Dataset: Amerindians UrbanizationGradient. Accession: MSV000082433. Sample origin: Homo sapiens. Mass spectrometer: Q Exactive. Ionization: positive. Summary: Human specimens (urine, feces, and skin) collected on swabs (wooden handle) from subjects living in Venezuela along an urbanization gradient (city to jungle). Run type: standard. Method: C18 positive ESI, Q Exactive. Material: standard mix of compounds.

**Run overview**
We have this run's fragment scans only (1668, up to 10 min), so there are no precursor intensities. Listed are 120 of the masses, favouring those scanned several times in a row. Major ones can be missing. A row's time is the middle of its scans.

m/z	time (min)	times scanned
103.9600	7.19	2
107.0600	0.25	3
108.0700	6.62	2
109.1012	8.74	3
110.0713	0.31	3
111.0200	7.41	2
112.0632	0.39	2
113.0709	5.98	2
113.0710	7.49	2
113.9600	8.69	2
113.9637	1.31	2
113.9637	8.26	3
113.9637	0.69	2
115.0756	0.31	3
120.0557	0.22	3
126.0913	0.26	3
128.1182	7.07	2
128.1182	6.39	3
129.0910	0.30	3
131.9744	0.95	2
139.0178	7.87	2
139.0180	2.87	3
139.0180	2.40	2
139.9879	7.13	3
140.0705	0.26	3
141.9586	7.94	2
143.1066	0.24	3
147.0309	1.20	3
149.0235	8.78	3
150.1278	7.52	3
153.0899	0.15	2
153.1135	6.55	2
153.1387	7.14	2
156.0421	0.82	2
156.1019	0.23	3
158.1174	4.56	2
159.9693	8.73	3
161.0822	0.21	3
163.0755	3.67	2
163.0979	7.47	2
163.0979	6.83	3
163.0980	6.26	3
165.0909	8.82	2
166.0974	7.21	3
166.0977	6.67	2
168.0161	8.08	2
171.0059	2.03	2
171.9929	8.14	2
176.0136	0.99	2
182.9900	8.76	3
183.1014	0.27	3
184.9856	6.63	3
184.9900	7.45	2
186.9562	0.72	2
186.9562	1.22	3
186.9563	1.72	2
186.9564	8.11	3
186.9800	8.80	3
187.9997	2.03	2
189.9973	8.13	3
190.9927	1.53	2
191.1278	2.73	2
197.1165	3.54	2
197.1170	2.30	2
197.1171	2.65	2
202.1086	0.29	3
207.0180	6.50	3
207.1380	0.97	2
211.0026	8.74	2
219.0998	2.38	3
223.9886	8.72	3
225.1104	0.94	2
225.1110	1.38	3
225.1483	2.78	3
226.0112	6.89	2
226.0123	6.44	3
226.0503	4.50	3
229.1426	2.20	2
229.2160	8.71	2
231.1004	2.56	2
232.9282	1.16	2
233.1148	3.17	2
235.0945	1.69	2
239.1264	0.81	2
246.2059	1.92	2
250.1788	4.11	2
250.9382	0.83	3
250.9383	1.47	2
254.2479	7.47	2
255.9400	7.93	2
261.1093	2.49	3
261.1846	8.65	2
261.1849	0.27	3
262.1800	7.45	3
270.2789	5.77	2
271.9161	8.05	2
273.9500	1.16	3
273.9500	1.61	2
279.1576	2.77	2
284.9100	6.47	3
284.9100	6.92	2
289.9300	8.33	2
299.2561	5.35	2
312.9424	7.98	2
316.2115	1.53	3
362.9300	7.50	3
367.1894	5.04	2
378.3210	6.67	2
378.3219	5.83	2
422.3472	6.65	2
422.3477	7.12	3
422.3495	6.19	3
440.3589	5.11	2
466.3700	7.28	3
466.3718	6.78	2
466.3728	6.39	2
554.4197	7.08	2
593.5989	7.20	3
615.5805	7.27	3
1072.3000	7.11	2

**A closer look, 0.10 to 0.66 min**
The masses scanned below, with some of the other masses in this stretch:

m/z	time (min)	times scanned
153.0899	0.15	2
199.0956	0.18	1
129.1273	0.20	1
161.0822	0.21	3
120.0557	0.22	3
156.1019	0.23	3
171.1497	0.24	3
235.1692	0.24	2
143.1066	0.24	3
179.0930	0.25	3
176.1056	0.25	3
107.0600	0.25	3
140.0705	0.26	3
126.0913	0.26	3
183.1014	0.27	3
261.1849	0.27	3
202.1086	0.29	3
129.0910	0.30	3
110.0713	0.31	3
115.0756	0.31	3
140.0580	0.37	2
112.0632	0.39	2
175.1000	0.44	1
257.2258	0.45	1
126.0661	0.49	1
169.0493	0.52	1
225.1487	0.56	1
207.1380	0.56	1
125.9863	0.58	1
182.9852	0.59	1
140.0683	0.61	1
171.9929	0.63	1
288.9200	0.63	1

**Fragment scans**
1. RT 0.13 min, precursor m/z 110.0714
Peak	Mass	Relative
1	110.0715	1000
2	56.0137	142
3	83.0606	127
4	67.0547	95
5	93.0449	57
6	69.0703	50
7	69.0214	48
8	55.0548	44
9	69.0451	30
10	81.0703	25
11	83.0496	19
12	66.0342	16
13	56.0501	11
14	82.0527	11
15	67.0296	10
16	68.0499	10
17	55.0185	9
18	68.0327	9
Losses from the precursor: NH3 to 93.0449, HCN to 83.0606. Likely formula C5H7N3 ([M+H]+, ion C5H8N3+).

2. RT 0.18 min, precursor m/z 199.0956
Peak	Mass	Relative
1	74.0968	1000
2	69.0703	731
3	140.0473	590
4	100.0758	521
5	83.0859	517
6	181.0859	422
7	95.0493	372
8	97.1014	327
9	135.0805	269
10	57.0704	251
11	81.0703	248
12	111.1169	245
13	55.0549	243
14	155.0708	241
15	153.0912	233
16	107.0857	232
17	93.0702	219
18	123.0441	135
Losses from the precursor: H2O to 181.0859, CH2O2 to 153.0912, CH2O2 + H2O to 135.0805. Likely formula C10H14O4 ([M+H]+, ion C10H15O4+). Confidence 0.92.

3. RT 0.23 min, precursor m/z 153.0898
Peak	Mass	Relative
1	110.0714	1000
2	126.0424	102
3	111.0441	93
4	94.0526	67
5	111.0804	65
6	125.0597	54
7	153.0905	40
Likely formula C9H12O2 ([M+H]+, ion C9H13O2+). Confidence 0.72.
Structure candidates for C9H12O2 [M+H]+, most likely first:
- 3,5-Dimethoxytoluene, COc1cc(C)cc(OC)c1 (0.18)
- Trimethylhydroquinone, Cc1cc(O)c(C)c(C)c1O (0.07)
- 4-methyl-2-propylcyclopent-4-ene-1,3-dione, CCCC1C(=O)C=C(C)C1=O (0.07)
- 1-(5-methoxycyclohexa-1,4-dien-1-yl)ethanone, COC1=CCC=C(C(C)=O)C1 (0.05)
- other (0.63)

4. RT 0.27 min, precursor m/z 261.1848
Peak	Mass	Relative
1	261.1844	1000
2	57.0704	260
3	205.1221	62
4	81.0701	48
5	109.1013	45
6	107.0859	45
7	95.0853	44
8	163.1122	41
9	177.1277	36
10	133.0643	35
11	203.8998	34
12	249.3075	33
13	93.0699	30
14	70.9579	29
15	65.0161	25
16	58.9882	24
Losses from the precursor: C4H8 to 205.1221. Best ion formula, uncertain: C17H25O2+. Confidence 0.64.

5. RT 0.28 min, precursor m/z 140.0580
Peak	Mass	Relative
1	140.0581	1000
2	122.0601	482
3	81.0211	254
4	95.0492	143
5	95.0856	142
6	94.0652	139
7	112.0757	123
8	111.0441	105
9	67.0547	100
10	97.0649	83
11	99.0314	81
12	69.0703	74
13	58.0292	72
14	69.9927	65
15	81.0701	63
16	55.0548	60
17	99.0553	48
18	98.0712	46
Small ions: 67.0547 C5H7+.

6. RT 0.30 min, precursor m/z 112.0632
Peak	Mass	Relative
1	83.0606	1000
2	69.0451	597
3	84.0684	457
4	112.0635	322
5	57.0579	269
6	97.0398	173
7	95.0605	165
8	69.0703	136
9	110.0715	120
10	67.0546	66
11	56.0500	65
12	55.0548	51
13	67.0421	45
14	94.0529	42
Losses from the precursor: CO to 84.0684. Small ions: 97.0398 C4H5N2O+, 83.0606 C4H7N2+, 69.0451 C3H5N2+, 67.0546 C5H7+, 56.0500 C3H6N+.

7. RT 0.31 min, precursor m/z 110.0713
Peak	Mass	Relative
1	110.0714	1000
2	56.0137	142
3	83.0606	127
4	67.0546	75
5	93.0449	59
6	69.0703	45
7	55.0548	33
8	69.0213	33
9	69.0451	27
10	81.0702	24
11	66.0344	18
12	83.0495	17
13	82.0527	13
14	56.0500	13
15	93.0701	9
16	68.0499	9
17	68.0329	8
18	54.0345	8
Losses from the precursor: NH3 to 93.0449, HCN to 83.0606. Likely formula C5H7N3 ([M+H]+, ion C5H8N3+).

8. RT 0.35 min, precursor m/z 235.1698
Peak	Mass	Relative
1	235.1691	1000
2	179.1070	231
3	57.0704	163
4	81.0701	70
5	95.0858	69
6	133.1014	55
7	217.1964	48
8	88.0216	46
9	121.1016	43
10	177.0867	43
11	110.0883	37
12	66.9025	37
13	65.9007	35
Losses from the precursor: C4H8 to 179.1070. Likely 3,5-Ditert-butyl-4-hydroxybenzaldehyde, CC(C)(C)c1cc(C=O)cc(C(C)(C)C)c1O or a close isomer (C15H22O2, [M+H]+). Confidence 0.78.
Structure candidates for C15H22O2 [M+H]+, most likely first:
- 3,5-Ditert-butyl-4-hydroxybenzaldehyde, CC(C)(C)c1cc(C=O)cc(C(C)(C)C)c1O (0.48)
- 3,5-Di-tert-butylsalicylaldehyde, CC(C)(C)c1cc(C=O)c(O)c(C(C)(C)C)c1 (0.09)
- other (0.43)

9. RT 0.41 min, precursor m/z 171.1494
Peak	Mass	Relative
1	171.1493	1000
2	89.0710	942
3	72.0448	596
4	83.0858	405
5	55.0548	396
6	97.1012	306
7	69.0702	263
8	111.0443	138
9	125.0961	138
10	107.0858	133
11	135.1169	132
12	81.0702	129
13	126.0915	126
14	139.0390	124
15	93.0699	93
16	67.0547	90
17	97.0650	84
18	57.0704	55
Losses from the precursor: C2H7N to 126.0915. Likely 3-Cyclohexyl-1,1-dimethylurea, CN(C)C(=O)NC1CCCCC1 (C9H18N2O, [M+H]+). Confidence 0.75.
Structure candidates for C9H18N2O [M+H]+, most likely first:
- 3-Cyclohexyl-1,1-dimethylurea, CN(C)C(=O)NC1CCCCC1 (0.75)
- N,N,4,4,6-pentamethyl-5,6-dihydro-1,3-oxazin-2-amine, CC1CC(C)(C)N=C(N(C)C)O1 (0.06)
- other (0.19)

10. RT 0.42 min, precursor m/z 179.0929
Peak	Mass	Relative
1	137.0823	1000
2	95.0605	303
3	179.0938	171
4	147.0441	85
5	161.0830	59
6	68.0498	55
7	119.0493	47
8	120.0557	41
Losses from the precursor: C2H2O to 137.0823. Likely formula C8H10N4O ([M+H]+, ion C8H11N4O+). Confidence 0.89.

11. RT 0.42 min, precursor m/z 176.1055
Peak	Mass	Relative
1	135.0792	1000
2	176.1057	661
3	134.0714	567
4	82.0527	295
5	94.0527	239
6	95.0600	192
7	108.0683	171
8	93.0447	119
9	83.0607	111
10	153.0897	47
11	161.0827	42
Best ion formula, uncertain: C9H15NNaO+. Another ion of the same compound would help confirm this. Confidence 0.83.

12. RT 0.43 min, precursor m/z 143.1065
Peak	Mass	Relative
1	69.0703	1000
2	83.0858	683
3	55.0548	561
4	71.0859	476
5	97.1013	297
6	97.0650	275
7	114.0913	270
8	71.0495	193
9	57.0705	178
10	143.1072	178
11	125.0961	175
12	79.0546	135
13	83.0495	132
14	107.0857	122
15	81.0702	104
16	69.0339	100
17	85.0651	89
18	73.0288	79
Losses from the precursor: H2O to 125.0961, CH2O2 to 97.1013, C2H6O to 97.0650, C2H4O2 to 83.0858. Likely formula C8H14O2 ([M+H]+, ion C8H15O2+). Confidence 0.81.
Structure candidates for C8H14O2 [M+H]+, most likely first:
- CCCC1CCCC(=O)O1 (0.10)
- other (0.90)

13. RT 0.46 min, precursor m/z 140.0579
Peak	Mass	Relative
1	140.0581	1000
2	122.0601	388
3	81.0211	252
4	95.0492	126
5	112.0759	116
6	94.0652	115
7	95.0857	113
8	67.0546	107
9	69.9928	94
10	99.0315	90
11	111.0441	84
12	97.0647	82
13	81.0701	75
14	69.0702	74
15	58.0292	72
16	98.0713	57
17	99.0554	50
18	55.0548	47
Small ions: 67.0546 C5H7+.

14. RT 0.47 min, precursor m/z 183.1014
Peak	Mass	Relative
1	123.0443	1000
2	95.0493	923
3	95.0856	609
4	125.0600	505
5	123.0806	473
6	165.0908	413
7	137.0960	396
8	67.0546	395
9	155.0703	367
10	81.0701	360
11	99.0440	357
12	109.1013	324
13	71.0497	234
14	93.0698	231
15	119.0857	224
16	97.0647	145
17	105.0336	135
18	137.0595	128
Losses from the precursor: H2O to 165.0908, C2H4 to 155.0703, CH2O2 to 137.0960, C2H4O2 to 123.0806. Best ion formula, uncertain: C10H15O3+. This scan alone may not settle the call. Confidence 0.81.

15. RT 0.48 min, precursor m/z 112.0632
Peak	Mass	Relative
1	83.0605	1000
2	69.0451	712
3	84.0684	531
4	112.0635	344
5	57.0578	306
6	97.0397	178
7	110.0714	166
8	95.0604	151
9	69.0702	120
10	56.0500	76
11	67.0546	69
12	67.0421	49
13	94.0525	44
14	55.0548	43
Losses from the precursor: CO to 84.0684. Small ions: 83.0605 C4H7N2+, 69.0451 C3H5N2+, 67.0546 C5H7+, 56.0500 C3H6N+.

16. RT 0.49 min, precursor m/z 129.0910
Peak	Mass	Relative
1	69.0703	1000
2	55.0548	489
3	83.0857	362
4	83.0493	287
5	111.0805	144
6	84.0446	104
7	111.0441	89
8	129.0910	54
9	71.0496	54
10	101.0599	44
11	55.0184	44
Losses from the precursor: H2O to 111.0805, CH2O2 to 83.0857, C2H6O to 83.0493, C2H4O2 to 69.0703. Likely formula C7H12O2 ([M+H]+, ion C7H13O2+). Confidence 0.88.

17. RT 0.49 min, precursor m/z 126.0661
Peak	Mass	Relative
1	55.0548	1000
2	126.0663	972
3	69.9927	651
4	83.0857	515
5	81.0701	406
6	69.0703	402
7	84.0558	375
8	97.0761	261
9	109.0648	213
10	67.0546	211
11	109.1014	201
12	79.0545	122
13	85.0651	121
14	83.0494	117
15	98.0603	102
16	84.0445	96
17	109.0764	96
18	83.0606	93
Losses from the precursor: C2H2O to 84.0558. Ion formula C5H8N3O+; adduct and structure open. This scan alone may not settle the call.

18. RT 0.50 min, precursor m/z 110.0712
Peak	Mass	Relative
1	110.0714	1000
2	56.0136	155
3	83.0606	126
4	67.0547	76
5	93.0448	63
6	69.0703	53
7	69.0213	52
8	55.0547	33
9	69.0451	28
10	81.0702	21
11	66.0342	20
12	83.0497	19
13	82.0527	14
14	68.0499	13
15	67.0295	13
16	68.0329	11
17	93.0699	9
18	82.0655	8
Losses from the precursor: NH3 to 93.0448, HCN to 83.0606. Likely formula C5H7N3 ([M+H]+, ion C5H8N3+).

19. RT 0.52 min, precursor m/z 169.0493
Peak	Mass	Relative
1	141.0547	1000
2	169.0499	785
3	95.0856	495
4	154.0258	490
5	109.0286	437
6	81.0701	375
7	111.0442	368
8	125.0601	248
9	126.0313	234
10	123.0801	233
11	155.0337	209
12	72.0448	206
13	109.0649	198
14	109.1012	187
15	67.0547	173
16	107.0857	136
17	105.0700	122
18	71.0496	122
Losses from the precursor: CO to 141.0547, CO2 to 125.0601, C2H4O2 to 109.0286. Likely formula C8H8O4 ([M+H]+, ion C8H9O4+). Confidence 0.80.
Structure candidates for C8H8O4 [M+H]+, most likely first:
- 2,6-Dimethoxyquinone, COC1=CC(=O)C=C(OC)C1=O (0.22)
- 4,5-dimethoxycyclohexa-3,5-diene-1,2-dione, COC1=CC(=O)C(=O)C=C1OC (0.20)
- 2,5-Dimethoxy-1,4-benzoquinone, COC1=CC(=O)C(OC)=CC1=O (0.11)
- 2,3-Dimethoxy-1,4-benzoquinone, COC1=C(OC)C(=O)C=CC1=O (0.06)
- 3,5-dimethoxycyclohexa-3,5-diene-1,2-dione, COC1=CC(=O)C(=O)C(OC)=C1 (0.04)
- other (0.37)

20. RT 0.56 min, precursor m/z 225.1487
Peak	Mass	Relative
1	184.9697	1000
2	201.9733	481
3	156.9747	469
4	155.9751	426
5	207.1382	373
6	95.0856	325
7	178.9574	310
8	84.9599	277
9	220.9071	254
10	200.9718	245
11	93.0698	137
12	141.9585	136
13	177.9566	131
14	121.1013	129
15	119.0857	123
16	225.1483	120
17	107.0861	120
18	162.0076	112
Losses from the precursor: H2O to 207.1382. Likely formula C13H20O3 ([M+H]+, ion C13H21O3+). Some main peaks are unassigned, so the spectrum may be mixed.

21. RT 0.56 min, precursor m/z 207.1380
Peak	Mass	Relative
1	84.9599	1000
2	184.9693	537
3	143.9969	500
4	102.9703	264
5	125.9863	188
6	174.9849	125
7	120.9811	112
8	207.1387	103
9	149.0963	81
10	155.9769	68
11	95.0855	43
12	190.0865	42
Appears at about the same time as scan 20, and the two masses fit one molecule, C13H20O3, as [M+H]+ there and [M+H-H2O]+ here. That would make the ion C13H19O2+.

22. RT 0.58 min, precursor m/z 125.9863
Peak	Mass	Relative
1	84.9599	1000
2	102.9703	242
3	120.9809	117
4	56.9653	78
Reads as calcium adduct ion (CaC3H4NO2+). Confidence 0.65.

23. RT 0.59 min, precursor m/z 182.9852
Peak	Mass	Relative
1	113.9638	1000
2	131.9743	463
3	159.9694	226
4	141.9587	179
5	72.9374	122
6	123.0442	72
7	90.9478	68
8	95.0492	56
Reads as iron adduct ion (FeC5H7N2O2+). This scan alone may not settle the call. Confidence 0.92.

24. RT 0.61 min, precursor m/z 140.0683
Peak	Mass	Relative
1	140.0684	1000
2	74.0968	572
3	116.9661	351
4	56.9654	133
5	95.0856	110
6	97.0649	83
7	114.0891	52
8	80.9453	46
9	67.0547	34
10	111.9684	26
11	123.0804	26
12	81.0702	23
Best ion formula, uncertain: C5H11NNaO2+. This spectrum alone may not be enough to confirm it.

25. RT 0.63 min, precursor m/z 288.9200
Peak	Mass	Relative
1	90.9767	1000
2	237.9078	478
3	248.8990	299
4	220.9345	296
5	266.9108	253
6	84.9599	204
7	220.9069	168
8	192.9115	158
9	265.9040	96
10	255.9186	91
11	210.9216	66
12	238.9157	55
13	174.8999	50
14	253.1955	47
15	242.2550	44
Reads as inorganic or metal-containing ion. Confidence 0.80.

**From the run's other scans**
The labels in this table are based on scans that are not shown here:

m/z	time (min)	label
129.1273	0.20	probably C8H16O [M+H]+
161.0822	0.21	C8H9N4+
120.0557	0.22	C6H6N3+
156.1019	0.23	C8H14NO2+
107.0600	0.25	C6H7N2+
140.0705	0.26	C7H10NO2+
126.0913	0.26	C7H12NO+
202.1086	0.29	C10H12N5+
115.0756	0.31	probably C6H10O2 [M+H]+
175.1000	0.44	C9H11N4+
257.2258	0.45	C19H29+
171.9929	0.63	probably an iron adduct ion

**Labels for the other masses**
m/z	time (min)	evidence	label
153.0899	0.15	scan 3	probably C9H12O2 [M+H]+
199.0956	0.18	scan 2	probably C10H14O4 [M+H]+
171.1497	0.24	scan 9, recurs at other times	likely 3-Cyclohexyl-1,1-dimethylurea, C9H18N2O [M+H]+ (perhaps background, or a peak's tail)
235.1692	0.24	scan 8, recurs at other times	likely 3,5-Ditert-butyl-4-hydroxybenzaldehyde or an isomer, C15H22O2 [M+H]+, usually a lab contaminant (perhaps background, or a peak's tail)
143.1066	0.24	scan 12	probably C8H14O2 [M+H]+
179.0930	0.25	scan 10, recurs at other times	probably C8H10N4O [M+H]+ (perhaps background, or a peak's tail)
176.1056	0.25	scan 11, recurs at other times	tentatively C9H15NNaO+ (perhaps background, or a peak's tail)
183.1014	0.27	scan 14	tentatively C10H15O3+
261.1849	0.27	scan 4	tentatively C17H25O2+
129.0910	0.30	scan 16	probably C7H12O2 [M+H]+
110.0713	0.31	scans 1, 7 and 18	probably C5H7N3 [M+H]+
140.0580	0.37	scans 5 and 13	no label
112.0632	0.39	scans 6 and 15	no label
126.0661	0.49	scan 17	probably C5H8N3O+
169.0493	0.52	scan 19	probably C8H8O4 [M+H]+
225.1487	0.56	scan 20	probably C13H20O3 [M+H]+ (the spectrum may be mixed)
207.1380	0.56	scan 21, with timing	probably [M+H-H2O]+ of the molecule that gives 225.1487 (C13H20O3)
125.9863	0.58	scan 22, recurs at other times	probably a calcium adduct ion (perhaps background, or a peak's tail)
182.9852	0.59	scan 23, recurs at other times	probably an iron adduct ion (perhaps background, or a peak's tail)
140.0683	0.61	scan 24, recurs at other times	tentatively C5H11NNaO2+ (perhaps background, or a peak's tail)
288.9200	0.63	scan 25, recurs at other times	probably an inorganic or metal-containing ion (perhaps background, or a peak's tail)

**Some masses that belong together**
- At 0.56 min, 2 masses probably come from one molecule, C13H20O3: 225.1487 [M+H]+ and 207.1380 [M+H-H2O]+.